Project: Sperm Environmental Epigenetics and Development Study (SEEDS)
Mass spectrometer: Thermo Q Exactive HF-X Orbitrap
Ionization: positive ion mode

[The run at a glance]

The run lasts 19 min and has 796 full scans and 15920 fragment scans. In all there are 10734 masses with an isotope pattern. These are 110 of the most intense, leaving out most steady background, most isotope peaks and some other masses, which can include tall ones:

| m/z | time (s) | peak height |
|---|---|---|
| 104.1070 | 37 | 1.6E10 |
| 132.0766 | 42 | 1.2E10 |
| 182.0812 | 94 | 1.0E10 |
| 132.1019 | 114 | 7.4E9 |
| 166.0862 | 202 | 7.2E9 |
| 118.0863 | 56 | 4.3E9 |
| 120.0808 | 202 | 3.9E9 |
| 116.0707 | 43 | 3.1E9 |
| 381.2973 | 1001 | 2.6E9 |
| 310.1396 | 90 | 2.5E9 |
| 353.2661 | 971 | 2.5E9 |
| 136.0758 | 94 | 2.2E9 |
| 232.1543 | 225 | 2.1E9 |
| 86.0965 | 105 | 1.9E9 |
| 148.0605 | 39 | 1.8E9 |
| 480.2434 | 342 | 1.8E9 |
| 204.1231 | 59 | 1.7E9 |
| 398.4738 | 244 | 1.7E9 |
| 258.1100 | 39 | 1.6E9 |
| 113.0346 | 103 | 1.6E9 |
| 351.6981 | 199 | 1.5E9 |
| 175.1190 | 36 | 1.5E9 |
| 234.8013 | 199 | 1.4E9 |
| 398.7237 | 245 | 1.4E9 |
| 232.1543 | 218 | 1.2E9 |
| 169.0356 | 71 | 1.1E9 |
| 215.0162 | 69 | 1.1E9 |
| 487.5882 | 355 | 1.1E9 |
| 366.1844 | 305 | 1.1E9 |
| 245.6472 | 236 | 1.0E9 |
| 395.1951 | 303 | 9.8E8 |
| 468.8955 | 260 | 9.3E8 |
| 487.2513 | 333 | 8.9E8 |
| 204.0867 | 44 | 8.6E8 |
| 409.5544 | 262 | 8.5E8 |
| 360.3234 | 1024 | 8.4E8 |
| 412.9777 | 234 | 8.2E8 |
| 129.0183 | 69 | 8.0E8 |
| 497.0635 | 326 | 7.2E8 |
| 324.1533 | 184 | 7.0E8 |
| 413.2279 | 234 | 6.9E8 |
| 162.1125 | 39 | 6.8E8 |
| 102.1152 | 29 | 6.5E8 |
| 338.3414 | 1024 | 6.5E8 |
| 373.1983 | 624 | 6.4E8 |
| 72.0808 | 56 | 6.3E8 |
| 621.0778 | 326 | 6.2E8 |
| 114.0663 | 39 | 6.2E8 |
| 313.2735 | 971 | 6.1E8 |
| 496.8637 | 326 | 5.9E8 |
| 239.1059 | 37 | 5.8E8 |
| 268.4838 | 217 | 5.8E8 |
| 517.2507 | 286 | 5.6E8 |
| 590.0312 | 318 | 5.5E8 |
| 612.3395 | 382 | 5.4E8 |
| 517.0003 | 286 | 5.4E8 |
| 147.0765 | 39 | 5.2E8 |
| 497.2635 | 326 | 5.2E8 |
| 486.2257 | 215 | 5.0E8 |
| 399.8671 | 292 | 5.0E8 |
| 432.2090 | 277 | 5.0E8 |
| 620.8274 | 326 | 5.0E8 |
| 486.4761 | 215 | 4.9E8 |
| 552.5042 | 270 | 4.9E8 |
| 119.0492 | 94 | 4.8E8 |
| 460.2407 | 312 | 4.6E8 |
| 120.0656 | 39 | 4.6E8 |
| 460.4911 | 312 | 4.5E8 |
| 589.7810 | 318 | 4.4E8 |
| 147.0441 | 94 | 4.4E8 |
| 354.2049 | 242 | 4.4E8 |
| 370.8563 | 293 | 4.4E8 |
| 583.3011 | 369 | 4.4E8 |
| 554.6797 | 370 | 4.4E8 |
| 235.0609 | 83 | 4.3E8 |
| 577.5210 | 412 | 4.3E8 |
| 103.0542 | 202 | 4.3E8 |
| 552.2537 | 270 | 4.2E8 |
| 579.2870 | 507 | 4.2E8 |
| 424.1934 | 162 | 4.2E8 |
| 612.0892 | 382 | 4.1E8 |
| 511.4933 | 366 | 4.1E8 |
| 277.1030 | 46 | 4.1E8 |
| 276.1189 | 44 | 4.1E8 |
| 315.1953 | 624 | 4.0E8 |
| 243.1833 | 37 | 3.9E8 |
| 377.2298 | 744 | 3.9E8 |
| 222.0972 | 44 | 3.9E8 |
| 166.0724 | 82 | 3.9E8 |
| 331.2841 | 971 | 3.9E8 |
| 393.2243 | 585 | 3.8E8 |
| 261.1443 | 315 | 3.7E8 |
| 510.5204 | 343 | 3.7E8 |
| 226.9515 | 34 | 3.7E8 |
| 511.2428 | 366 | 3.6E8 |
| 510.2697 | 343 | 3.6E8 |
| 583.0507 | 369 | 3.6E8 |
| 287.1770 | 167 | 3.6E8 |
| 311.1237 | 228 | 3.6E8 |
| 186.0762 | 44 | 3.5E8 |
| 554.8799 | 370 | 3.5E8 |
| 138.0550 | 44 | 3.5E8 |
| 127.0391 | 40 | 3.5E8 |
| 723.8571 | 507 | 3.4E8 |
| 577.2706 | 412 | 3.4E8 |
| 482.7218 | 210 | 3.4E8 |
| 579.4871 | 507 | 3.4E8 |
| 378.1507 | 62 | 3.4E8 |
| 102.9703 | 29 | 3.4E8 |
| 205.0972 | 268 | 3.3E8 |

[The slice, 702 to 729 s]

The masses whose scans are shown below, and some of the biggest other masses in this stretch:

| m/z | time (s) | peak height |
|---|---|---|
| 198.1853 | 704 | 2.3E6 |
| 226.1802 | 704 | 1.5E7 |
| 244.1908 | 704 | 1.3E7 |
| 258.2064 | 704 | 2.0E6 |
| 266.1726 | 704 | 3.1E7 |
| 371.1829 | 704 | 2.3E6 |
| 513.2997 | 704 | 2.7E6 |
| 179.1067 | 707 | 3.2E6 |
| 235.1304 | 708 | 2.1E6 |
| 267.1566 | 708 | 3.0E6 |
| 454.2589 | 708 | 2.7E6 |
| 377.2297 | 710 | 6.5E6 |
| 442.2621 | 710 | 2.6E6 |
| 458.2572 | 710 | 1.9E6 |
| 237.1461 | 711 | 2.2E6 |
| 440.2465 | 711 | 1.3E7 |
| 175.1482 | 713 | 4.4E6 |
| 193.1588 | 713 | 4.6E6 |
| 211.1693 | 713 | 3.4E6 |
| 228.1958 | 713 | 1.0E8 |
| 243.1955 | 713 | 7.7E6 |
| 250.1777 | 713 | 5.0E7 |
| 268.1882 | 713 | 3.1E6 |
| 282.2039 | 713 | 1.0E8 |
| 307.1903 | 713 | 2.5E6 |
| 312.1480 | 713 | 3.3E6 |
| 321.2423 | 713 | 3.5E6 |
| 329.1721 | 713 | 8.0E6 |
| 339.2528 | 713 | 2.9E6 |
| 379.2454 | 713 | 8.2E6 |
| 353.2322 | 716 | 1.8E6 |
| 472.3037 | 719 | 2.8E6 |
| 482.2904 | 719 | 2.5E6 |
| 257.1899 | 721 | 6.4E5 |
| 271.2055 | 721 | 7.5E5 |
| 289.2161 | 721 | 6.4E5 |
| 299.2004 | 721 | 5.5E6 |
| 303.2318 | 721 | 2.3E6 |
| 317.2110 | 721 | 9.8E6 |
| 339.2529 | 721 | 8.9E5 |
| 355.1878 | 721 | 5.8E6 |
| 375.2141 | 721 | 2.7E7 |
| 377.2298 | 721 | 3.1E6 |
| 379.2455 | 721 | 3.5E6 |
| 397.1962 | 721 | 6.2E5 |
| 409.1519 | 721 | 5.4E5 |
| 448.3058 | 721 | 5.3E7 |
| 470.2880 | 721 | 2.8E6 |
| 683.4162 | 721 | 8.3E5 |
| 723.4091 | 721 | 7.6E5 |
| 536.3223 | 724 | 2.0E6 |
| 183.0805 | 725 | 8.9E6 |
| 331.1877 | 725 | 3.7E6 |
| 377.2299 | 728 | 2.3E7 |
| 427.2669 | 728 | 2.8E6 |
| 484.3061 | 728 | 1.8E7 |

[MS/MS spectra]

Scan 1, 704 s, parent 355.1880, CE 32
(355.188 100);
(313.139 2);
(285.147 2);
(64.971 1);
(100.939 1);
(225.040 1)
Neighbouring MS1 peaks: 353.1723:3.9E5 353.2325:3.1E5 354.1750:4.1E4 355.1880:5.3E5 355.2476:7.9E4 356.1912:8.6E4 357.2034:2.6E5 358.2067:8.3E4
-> The ion is C20H28NaO4+. May be an in-source fragment.

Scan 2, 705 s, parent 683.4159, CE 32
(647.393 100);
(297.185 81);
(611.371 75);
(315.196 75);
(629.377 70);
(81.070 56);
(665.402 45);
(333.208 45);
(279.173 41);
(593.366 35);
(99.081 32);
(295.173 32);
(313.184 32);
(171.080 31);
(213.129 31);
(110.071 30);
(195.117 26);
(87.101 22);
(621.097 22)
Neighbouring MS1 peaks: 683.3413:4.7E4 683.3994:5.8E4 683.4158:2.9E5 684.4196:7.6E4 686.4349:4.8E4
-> Fragments with one fitting formula: 110.071 C5H8N3+, 99.081 C6H11O+, 81.070 C6H9+. Often a marker: 110.071 (histidine immonium); isomers are possible.

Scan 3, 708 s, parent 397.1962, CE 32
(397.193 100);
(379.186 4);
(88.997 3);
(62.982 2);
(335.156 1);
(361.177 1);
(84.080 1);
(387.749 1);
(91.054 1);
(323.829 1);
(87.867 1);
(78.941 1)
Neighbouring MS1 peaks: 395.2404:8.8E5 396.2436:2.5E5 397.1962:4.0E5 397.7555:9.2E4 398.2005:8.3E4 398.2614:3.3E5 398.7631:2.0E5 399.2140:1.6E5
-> Neutral losses: H2O to 379.186. Fragments with one fitting formula: 91.054 C7H7+. Often a marker: 91.054 (benzyl or tropylium); isomers are possible.

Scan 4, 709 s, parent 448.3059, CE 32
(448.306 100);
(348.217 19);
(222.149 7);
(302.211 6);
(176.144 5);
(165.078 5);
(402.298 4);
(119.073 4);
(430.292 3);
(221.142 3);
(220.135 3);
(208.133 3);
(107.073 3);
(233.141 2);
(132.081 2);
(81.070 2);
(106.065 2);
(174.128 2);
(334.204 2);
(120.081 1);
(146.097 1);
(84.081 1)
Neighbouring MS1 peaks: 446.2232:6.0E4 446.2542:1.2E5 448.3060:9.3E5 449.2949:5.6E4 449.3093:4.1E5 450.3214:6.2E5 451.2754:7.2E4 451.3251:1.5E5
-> The ion is C26H42NO5+. Estimated probability 0.97.
Peaks:
- 81.070 = C6H9+
- 84.081 = C5H10N+
- 106.065 = C7H8N+
- 107.073 = C7H9N+•
- 119.073 = C8H9N+•
- 120.081 = C8H10N+
- 132.081 = C9H10N+
- 146.097 = C10H12N+
- 165.078 = C9H11NO2+•
- 174.128 = C12H16N+
- 176.144 = C12H18N+
- 208.133 = C12H18NO2+
- 221.142 = C13H19NO2+•
- 222.149 = C13H20NO2+
- 233.141 = C14H19NO2+•
- 302.211 = C19H28NO2+
- 348.217 = C20H30NO4+
- 448.306 = C26H42NO5+ precursor

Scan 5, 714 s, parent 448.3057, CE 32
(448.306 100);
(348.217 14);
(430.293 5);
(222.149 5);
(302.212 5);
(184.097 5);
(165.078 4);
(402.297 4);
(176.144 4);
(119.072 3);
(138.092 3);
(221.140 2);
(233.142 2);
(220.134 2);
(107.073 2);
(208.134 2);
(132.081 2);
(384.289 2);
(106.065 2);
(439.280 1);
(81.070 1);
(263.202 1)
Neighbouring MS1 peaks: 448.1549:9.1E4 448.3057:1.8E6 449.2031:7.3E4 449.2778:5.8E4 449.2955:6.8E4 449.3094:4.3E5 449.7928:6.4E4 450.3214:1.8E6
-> The ion is C26H42NO5+. Estimated probability 0.97.
Peaks:
- 81.070 = C6H9+
- 106.065 = C7H8N+
- 107.073 = C7H9N+•
- 132.081 = C9H10N+
- 138.092 = C8H12NO+
- 165.078 = C9H11NO2+•
- 176.144 = C12H18N+
- 184.097 = C9H14NO3+
- 208.134 = C12H18NO2+
- 220.134 = C13H18NO2+
- 222.149 = C13H20NO2+
- 263.202 = C17H27O2+
- 302.212 = C19H28NO2+
- 348.217 = C20H30NO4+
- 384.289 = C25H38NO2+ loss of CH2O2 + H2O
- 448.306 = C26H42NO5+ precursor

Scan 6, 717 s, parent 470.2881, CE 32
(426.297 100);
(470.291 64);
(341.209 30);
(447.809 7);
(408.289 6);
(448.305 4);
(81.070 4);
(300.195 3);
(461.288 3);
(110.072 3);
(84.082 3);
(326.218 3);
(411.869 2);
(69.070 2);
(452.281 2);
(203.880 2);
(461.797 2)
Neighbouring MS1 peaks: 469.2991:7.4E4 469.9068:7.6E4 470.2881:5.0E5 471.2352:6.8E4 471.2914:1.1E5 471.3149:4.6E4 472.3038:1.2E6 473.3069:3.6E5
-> The ion is C26H41NNaO5+. This ion alone may not settle the call. Estimated probability 0.95.
Peaks:
- 341.209 = C20H30NaO3+
- 408.289 = C25H39NNaO2+ loss of CH2O3
- 426.297 = C25H41NNaO3+ loss of CO2
- 470.291 = C26H41NNaO5+ precursor

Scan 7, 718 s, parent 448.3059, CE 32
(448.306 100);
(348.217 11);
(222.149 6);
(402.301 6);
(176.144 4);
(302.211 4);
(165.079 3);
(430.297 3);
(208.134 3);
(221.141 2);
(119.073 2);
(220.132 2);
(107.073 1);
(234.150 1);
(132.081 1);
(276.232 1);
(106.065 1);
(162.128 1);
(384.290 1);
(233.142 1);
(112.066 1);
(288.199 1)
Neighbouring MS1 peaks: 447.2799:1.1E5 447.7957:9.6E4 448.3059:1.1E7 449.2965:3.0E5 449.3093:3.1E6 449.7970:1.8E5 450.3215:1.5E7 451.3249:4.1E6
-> The ion is C26H42NO5+. Estimated probability 0.97.
Peaks:
- 106.065 = C7H8N+
- 107.073 = C7H9N+•
- 119.073 = C8H9N+•
- 132.081 = C9H10N+
- 162.128 = C11H16N+
- 165.079 = C9H11NO2+•
- 176.144 = C12H18N+
- 208.134 = C12H18NO2+
- 222.149 = C13H20NO2+
- 276.232 = C18H30NO+
- 302.211 = C19H28NO2+
- 348.217 = C20H30NO4+
- 384.290 = C25H38NO2+ loss of CH2O2 + H2O
- 402.301 = C25H40NO3+ loss of CH2O2
- 430.297 = C26H40NO4+ loss of H2O
- 448.306 = C26H42NO5+ precursor

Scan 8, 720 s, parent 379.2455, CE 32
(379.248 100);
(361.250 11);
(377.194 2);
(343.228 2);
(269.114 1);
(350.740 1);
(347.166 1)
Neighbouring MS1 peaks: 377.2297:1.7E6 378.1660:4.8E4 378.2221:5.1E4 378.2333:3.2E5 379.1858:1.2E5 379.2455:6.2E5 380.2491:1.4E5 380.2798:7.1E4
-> Tentative composition C20H36NaO5+. A better scan would help confirm this.

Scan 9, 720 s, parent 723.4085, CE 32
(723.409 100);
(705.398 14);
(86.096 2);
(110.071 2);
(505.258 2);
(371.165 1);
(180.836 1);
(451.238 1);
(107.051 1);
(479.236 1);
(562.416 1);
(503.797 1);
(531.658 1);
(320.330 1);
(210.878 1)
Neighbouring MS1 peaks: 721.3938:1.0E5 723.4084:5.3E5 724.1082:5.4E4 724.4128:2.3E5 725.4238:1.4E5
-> Neutral losses: H2O to 705.398. Fragments with one fitting formula: 110.071 C5H8N3+, 86.096 C5H12N+.

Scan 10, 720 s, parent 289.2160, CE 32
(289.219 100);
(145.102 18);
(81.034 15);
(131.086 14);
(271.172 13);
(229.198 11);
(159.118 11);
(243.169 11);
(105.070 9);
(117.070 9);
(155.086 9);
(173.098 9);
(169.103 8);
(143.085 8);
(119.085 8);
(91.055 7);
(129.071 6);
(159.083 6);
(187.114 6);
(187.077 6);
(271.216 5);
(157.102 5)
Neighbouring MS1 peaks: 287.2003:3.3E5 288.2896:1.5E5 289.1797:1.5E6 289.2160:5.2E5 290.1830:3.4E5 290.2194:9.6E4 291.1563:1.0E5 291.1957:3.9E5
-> Fragments with one fitting formula: 145.102 C11H13+, 143.085 C11H11+, 131.086 C10H11+, 119.085 C9H11+, 117.070 C9H9+, 105.070 C8H9+, 91.055 C7H7+, 81.034 C5H5O+. Often a marker: 91.055 (benzyl or tropylium); isomers are possible. Candidate ion formulas, none certain: C19H29O2+ 0.43. The spectrum may be mixed.

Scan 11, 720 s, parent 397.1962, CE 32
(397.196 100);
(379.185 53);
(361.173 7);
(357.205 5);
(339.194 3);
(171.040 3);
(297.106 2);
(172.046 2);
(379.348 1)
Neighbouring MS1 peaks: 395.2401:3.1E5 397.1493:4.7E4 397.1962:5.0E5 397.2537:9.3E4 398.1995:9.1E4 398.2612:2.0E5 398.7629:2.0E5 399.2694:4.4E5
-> Neutral losses: H2O to 379.185. Fragments with one fitting formula: 171.040 C6H7N2O4+. Candidate ion formulas, none certain: C18H26N6NaO3+ 0.34.

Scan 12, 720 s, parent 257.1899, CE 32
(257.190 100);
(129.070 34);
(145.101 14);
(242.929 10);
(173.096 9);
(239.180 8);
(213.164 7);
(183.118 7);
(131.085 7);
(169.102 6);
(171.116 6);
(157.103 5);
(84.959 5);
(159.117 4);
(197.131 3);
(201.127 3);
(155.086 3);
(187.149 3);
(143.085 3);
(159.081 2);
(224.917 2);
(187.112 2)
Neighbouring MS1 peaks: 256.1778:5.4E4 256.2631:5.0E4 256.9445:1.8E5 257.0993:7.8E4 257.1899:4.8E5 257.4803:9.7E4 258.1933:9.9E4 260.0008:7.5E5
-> The ion is C18H25O+. Estimated probability 1.00.
Peaks:
- 129.070 = C10H9+
- 131.085 = C10H11+
- 143.085 = C11H11+
- 145.101 = C11H13+
- 155.086 = C12H11+
- 159.081 = C11H11O+ loss of C7H14
- 159.117 = C12H15+ loss of C6H10O
- 169.102 = C13H13+ loss of C5H12O
- 171.116 = C13H15+ loss of C5H10O
- 173.096 = C12H13O+ loss of C6H12
- 187.112 = C13H15O+ loss of C5H10
- 187.149 = C14H19+ loss of C4H6O
- 201.127 = C14H17O+ loss of C4H8
- 213.164 = C16H21+ loss of C2H4O
- 239.180 = C18H23+ loss of H2O
- 257.190 = C18H25O+ precursor

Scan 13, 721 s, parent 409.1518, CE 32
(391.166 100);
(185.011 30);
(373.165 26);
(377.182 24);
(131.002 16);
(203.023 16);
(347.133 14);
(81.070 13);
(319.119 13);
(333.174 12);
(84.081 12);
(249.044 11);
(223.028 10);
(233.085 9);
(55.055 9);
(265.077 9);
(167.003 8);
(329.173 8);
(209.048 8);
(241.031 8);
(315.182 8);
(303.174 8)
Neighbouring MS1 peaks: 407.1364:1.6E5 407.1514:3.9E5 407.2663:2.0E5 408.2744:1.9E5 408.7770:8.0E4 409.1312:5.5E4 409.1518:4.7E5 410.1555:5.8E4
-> Fragments with one fitting formula: 84.081 C5H10N+, 81.070 C6H9+, 55.055 C4H7+.

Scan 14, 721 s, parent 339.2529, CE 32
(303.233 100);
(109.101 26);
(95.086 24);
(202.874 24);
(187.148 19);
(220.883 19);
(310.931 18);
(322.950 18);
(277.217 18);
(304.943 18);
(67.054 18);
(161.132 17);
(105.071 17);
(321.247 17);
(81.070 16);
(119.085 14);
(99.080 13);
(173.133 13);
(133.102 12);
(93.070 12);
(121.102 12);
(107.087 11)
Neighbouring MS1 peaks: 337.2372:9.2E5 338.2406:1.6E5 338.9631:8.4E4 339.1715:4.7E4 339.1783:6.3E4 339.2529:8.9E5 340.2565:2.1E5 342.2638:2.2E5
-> The ion is C20H35O4+. Estimated probability 1.00.
Peaks:
- 67.054 = C5H7+
- 81.070 = C6H9+
- 93.070 = C7H9+
- 95.086 = C7H11+
- 99.080 = C6H11O+
- 105.071 = C8H9+
- 109.101 = C8H13+
- 119.085 = C9H11+
- 121.102 = C9H13+
- 133.102 = C10H13+
- 161.132 = C12H17+
- 173.133 = C13H17+
- 277.217 = C18H29O2+ loss of C2H6O2
- 303.233 = C20H31O2+ loss of 2 H2O

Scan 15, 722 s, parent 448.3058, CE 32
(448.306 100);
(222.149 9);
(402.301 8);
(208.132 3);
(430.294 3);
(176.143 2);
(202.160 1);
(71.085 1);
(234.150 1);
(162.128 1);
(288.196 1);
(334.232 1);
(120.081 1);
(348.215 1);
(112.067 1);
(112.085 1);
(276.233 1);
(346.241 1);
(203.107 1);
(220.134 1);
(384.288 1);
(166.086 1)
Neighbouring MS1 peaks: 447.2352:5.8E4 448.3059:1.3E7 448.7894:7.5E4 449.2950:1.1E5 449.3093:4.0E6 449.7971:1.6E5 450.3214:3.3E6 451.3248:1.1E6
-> The ion is C26H42NO5+. Estimated probability 0.96.
Peaks:
- 71.085 = C5H11+
- 120.081 = C8H10N+
- 162.128 = C11H16N+
- 166.086 = C9H12NO2+
- 176.143 = C12H18N+
- 203.107 = C13H15O2+
- 220.134 = C13H18NO2+
- 222.149 = C13H20NO2+
- 234.150 = C14H20NO2+
- 276.233 = C18H30NO+
- 288.196 = C18H26NO2+
- 402.301 = C25H40NO3+ loss of CH2O2
- 430.294 = C26H40NO4+ loss of H2O
- 448.306 = C26H42NO5+ precursor

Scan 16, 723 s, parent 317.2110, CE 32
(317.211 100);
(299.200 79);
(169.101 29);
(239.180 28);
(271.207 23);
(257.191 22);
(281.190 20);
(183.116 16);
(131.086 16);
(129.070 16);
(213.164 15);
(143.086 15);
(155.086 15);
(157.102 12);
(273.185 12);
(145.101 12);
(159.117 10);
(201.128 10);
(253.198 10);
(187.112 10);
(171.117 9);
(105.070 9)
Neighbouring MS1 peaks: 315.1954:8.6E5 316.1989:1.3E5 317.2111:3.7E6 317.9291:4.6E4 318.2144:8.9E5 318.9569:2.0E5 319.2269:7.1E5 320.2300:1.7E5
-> The ion is C20H29O3+. Estimated probability 1.00.
Peaks:
- 105.070 = C8H9+
- 129.070 = C10H9+
- 131.086 = C10H11+
- 143.086 = C11H11+
- 145.101 = C11H13+
- 155.086 = C12H11+
- 157.102 = C12H13+
- 159.117 = C12H15+
- 169.101 = C13H13+
- 171.117 = C13H15+
- 187.112 = C13H15O+
- 201.128 = C14H17O+
- 213.164 = C16H21+
- 239.180 = C18H23+ loss of C2H6O3
- 273.185 = C18H25O2+ loss of C2H4O
- 281.190 = C20H25O+ loss of 2 H2O
- 299.200 = C20H27O2+ loss of H2O
- 317.211 = C20H29O3+ precursor

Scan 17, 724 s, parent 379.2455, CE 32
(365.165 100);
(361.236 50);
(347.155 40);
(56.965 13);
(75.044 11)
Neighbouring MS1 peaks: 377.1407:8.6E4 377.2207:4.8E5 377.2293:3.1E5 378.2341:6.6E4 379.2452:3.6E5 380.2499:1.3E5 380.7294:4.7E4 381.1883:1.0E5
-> Neutral losses: H2O to 361.236. Fragments with one fitting formula: 75.044 C3H7O2+.

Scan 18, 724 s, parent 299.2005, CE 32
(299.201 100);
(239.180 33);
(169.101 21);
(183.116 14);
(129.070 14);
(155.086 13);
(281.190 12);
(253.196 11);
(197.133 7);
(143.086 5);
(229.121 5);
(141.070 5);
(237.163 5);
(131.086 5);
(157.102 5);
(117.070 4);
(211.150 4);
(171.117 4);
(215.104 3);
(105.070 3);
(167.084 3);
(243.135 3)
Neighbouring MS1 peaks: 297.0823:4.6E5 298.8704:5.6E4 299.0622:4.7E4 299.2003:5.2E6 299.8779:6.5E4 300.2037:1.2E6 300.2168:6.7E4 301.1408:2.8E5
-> The ion is C20H27O2+. Estimated probability 1.00.
Peaks:
- 105.070 = C8H9+
- 117.070 = C9H9+
- 129.070 = C10H9+
- 131.086 = C10H11+
- 141.070 = C11H9+
- 143.086 = C11H11+
- 155.086 = C12H11+
- 157.102 = C12H13+
- 169.101 = C13H13+
- 171.117 = C13H15+
- 183.116 = C14H15+
- 197.133 = C15H17+
- 237.163 = C18H21+ loss of C2H6O2
- 239.180 = C18H23+ loss of C2H4O2
- 253.196 = C19H25+ loss of CH2O2
- 281.190 = C20H25O+ loss of H2O
- 299.201 = C20H27O2+ precursor

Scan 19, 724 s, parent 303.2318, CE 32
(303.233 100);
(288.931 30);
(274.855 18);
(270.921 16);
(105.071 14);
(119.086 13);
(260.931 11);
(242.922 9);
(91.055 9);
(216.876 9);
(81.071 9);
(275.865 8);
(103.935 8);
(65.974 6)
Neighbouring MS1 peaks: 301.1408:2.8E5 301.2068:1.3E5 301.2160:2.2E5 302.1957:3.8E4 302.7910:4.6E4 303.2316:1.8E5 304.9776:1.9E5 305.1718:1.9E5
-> Tentative composition C20H31O2+.

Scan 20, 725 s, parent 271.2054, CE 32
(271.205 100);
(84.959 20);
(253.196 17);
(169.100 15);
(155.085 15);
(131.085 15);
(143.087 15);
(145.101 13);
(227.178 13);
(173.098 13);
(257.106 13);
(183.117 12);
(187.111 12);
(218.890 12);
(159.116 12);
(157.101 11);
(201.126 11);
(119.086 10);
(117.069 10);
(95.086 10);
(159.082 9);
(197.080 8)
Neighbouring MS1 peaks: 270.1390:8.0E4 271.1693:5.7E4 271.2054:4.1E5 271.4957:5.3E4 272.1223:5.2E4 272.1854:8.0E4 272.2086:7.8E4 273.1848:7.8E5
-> The ion is C19H27O+. A better scan would help confirm this.

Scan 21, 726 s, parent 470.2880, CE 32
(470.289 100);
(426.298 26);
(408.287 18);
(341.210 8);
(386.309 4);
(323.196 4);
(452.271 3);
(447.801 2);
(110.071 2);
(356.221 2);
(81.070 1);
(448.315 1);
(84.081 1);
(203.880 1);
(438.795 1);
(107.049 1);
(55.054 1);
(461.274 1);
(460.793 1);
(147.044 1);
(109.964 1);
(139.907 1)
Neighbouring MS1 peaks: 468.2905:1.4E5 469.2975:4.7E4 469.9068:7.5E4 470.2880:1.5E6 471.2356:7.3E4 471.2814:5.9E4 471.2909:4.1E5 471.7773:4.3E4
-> Tentative composition C26H41NNaO5+. Estimated probability 0.57.
Peaks:
- 81.070 = C6H9+
- 84.081 = C5H10N+
- 341.210 = C22H29O3+
- 356.221 = C20H31NNaO3+
- 408.287 = C25H39NNaO2+ loss of CH2O3
- 426.298 = C25H41NNaO3+ loss of CO2
- 470.289 = C26H41NNaO5+ precursor

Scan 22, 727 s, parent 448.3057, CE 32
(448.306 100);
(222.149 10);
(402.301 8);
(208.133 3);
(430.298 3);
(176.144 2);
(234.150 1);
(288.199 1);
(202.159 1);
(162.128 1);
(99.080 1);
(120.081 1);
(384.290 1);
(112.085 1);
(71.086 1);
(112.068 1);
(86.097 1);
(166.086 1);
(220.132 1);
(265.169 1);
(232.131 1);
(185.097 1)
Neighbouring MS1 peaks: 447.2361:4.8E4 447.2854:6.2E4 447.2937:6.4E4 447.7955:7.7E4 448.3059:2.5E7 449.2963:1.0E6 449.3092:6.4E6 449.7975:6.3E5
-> The ion is C26H42NO5+. Estimated probability 0.97.
Peaks:
- 71.086 = C5H11+
- 86.097 = C5H12N+
- 99.080 = C6H11O+
- 120.081 = C8H10N+
- 162.128 = C11H16N+
- 166.086 = C9H12NO2+
- 176.144 = C12H18N+
- 185.097 = C13H13O+
- 202.159 = C14H20N+
- 208.133 = C12H18NO2+
- 222.149 = C13H20NO2+
- 234.150 = C14H20NO2+
- 384.290 = C25H38NO2+ loss of CH2O2 + H2O
- 402.301 = C25H40NO3+ loss of CH2O2
- 448.306 = C26H42NO5+ precursor

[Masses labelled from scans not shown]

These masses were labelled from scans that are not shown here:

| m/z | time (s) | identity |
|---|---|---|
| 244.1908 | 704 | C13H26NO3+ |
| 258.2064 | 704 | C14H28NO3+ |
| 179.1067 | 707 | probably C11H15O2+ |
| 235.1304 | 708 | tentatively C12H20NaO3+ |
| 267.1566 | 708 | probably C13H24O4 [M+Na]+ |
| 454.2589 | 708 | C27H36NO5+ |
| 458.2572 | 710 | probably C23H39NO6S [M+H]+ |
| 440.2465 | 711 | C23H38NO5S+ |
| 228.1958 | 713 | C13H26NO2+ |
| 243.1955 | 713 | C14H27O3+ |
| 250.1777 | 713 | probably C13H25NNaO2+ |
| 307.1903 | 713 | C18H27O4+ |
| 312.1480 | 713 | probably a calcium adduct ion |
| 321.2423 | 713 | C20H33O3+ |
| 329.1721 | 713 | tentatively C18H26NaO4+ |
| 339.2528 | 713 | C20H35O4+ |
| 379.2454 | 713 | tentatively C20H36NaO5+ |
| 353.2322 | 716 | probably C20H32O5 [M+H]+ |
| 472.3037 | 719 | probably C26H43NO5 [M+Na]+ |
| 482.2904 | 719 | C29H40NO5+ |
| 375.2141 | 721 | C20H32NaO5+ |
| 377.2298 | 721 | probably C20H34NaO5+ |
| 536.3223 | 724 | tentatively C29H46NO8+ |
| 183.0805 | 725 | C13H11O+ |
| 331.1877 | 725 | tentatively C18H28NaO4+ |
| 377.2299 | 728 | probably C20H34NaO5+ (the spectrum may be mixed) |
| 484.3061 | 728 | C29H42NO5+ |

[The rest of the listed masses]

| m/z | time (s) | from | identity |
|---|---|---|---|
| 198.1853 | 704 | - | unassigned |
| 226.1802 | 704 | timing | probably [M+H-H2O]+ of the molecule that gives 244.1908 (C13H25NO3) |
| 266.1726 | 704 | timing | probably [M+Na]+ of the molecule that gives 244.1908 (C13H25NO3) |
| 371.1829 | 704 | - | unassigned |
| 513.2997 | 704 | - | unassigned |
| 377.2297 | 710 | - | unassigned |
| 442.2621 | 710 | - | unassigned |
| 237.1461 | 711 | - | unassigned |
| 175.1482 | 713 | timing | probably [M+H-2H2O]+ of the molecule that gives 228.1958 (C13H22O2) |
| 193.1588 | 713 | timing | probably [M+H-H2O]+ of the molecule that gives 228.1958 (C13H22O2) |
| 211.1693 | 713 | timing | probably [M+H]+ of the molecule that gives 228.1958 (C13H22O2) |
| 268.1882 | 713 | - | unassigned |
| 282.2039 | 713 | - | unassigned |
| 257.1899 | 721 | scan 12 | C18H25O+ |
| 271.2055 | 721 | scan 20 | probably C19H27O+ |
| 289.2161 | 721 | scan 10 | unassigned |
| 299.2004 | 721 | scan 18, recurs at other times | C20H27O2+ (perhaps background, or a peak's tail) |
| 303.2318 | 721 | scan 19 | tentatively C20H31O2+ |
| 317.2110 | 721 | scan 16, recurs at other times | C20H29O3+ (perhaps background, or a peak's tail) |
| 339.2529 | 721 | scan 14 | C20H35O4+ |
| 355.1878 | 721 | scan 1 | probably C20H28NaO4+ |
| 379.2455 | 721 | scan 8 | tentatively C20H36NaO5+ |
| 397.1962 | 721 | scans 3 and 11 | unassigned |
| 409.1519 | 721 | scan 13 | unassigned |
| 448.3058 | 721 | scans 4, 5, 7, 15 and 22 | C26H42NO5+ |
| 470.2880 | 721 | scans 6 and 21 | probably C26H41NNaO5+ |
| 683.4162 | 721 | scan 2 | unassigned |
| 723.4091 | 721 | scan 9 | unassigned |
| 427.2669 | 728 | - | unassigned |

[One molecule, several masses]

- At 704 s, 3 masses probably come from one molecule, C13H25NO3: 244.1908 [M+H]+, 266.1726 [M+Na]+ and 226.1802 [M+H-H2O]+.
- At 713 s, 4 masses probably come from one molecule, C13H22O2: 228.1958 [M+NH4]+, 211.1693 [M+H]+, 193.1588 [M+H-H2O]+ and 175.1482 [M+H-2H2O]+.